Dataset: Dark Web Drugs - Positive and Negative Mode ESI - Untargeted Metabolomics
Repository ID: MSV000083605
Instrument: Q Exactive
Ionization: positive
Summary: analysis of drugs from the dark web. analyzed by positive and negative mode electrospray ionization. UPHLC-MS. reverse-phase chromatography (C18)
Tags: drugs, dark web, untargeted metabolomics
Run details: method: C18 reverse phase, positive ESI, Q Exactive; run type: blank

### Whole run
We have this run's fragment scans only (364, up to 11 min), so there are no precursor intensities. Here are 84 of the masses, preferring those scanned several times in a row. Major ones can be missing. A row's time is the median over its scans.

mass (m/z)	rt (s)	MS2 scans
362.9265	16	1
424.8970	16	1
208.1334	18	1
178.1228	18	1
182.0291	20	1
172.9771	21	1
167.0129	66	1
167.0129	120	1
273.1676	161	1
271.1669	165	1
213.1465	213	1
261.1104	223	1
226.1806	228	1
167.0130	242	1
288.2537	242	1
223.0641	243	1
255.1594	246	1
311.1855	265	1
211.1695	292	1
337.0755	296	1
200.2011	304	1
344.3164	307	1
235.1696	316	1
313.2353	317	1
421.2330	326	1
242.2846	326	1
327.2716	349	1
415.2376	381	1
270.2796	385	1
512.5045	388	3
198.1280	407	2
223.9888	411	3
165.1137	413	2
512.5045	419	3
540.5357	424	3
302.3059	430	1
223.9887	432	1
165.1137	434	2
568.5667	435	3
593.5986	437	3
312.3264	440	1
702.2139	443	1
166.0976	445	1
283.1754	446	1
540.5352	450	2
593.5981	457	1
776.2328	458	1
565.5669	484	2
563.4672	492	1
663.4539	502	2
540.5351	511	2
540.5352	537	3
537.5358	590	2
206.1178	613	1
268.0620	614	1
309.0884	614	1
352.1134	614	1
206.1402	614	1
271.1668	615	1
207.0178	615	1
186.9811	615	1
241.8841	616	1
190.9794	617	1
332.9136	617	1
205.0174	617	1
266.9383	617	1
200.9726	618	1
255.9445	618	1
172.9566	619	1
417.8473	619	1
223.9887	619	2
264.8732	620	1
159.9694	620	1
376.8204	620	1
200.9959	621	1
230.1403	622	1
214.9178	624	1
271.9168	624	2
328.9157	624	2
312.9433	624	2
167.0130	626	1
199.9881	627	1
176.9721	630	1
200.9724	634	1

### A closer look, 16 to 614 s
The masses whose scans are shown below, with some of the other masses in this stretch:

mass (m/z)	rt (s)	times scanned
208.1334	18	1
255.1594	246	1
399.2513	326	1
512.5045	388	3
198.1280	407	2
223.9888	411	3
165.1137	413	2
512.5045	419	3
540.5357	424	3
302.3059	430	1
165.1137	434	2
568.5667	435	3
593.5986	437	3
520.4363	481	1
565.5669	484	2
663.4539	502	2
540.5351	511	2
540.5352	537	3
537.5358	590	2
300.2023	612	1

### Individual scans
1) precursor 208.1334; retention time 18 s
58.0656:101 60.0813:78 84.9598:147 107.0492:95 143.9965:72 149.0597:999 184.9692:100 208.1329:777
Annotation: Composition C12H18NO2+; not identified further.
Assigned peaks:
- 208.1329 = C12H18NO2+ precursor
- 149.0597 = C9H9O2+ (loss of C3H9N)
- 107.0492 = C7H7O+
- 60.0813 = C3H10N+
- 58.0656 = C3H8N+

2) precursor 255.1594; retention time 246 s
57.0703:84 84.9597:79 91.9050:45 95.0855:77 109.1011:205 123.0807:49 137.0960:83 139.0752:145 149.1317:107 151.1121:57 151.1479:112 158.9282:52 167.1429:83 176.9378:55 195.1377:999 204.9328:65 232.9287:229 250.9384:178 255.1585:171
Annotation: Ion C14H23O4+, likely [M+H]+ of C14H22O4; structure open.
Assigned peaks:
- 255.1585 = C14H23O4+ precursor
- 195.1377 = C12H19O2+ (loss of C2H4O2)
- 167.1429 = C11H19O+ (loss of C3H4O3)
- 151.1479 = C11H19+
- 151.1121 = C10H15O+
- 149.1317 = C11H17+
- 139.0752 = C8H11O2+
- 137.0960 = C9H13O+
- 123.0807 = C8H11O+
- 109.1011 = C8H13+
- 95.0855 = C7H11+
- 57.0703 = C4H9+

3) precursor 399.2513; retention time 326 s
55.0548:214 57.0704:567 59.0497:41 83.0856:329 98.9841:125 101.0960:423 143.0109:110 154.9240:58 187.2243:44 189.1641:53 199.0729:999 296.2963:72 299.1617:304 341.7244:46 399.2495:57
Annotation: [M+H]+ of C18H39O7P: Tri(butoxyethyl)phosphate, CCCCOCCOP(=O)(OCCOCCCC)OCCOCCCC.
Assigned peaks:
- 399.2495 = C18H40O7P+ precursor
- 299.1617 = C12H28O6P+
- 199.0729 = C6H16O5P+
- 189.1641 = C14H21+
- 143.0109 = C2H8O5P+
- 101.0960 = C6H13O+
- 98.9841 = H4O4P+
- 83.0856 = C6H11+
- 59.0497 = C3H7O+
- 57.0704 = C4H9+
- 55.0548 = C4H7+
Candidates for C18H39O7P [M+H]+, with the chance of each:
- 97% Tri(butoxyethyl)phosphate, CCCCOCCOP(=O)(OCCOCCCC)OCCOCCCC
- 3% not listed

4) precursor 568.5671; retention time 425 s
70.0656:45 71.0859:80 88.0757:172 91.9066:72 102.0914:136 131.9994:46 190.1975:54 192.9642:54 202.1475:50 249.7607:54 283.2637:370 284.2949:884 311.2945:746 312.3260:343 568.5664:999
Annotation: Composition C36H74NO3+; not identified further. Likely class: Fatty Acyls.
Assigned peaks:
- 568.5664 = C36H74NO3+ precursor
- 312.3260 = C20H42NO+
- 311.2945 = C20H39O2+
- 284.2949 = C18H38NO+
- 283.2637 = C18H35O2+
- 71.0859 = C5H11+

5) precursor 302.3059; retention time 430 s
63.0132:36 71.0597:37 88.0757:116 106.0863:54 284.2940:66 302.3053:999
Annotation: Ion C18H40NO2+, likely [M+H]+ of C18H39NO2; structure open.
Assigned peaks:
- 302.3053 = C18H40NO2+ precursor
- 284.2940 = C18H38NO+ (loss of H2O)
- 106.0863 = C4H12NO2+
- 88.0757 = C4H10NO+
Candidates, with the chance of each:
- 42% 2,2'-(Tetradecylimino)diethanol, CCCCCCCCCCCCCCN(CCO)CCO as [M+H]+
- 23% stearic acid, CCCCCCCCCCCCCCCCCC(=O)O as [M+NH4]+
- 35% not listed

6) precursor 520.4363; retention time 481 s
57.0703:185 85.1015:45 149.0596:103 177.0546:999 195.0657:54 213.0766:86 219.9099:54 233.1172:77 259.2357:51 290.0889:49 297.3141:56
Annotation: Ion C32H58NO4+, likely [M+NH4]+ of C32H54O4; structure open.
Assigned peaks:
- 297.3141 = C20H41O+
- 233.1172 = C14H17O3+
- 195.0657 = C10H11O4+
- 177.0546 = C10H9O3+
- 149.0596 = C9H9O2+
- 85.1015 = C6H13+
- 57.0703 = C4H9+

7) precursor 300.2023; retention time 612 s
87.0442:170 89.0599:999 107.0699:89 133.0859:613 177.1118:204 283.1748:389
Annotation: [M+NH4]+ of C12H26O7: Hexaethylene glycol, OCCOCCOCCOCCOCCOCCO.
Assigned peaks:
- 283.1748 = C12H27O7+ (loss of NH3)
- 133.0859 = C6H13O3+
- 107.0699 = C4H11O3+
- 89.0599 = C4H9O2+
- 87.0442 = C4H7O2+
Candidates for C12H26O7 [M+NH4]+, with the chance of each:
- 94% Hexaethylene glycol, OCCOCCOCCOCCOCCOCCO
- 6% not listed

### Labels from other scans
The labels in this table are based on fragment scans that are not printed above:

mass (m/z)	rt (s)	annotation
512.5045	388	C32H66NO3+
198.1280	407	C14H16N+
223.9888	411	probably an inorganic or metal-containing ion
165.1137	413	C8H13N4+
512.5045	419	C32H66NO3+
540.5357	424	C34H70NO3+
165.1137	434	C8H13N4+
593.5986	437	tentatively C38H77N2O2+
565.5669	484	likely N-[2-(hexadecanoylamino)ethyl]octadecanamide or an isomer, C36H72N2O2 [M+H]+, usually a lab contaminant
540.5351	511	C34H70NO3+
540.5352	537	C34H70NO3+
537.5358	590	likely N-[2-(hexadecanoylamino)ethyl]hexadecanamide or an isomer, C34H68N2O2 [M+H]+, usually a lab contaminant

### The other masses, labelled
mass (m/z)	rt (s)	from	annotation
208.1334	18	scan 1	C12H18NO2+
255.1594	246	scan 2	probably C14H22O4 [M+H]+
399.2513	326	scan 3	Tri(butoxyethyl)phosphate, C18H39O7P [M+H]+, usually a lab contaminant
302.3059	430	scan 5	probably C18H39NO2 [M+H]+
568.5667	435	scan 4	C36H74NO3+
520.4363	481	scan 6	probably C32H54O4 [M+NH4]+
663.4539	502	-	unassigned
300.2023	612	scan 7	Hexaethylene glycol, C12H26O7 [M+NH4]+, usually a lab contaminant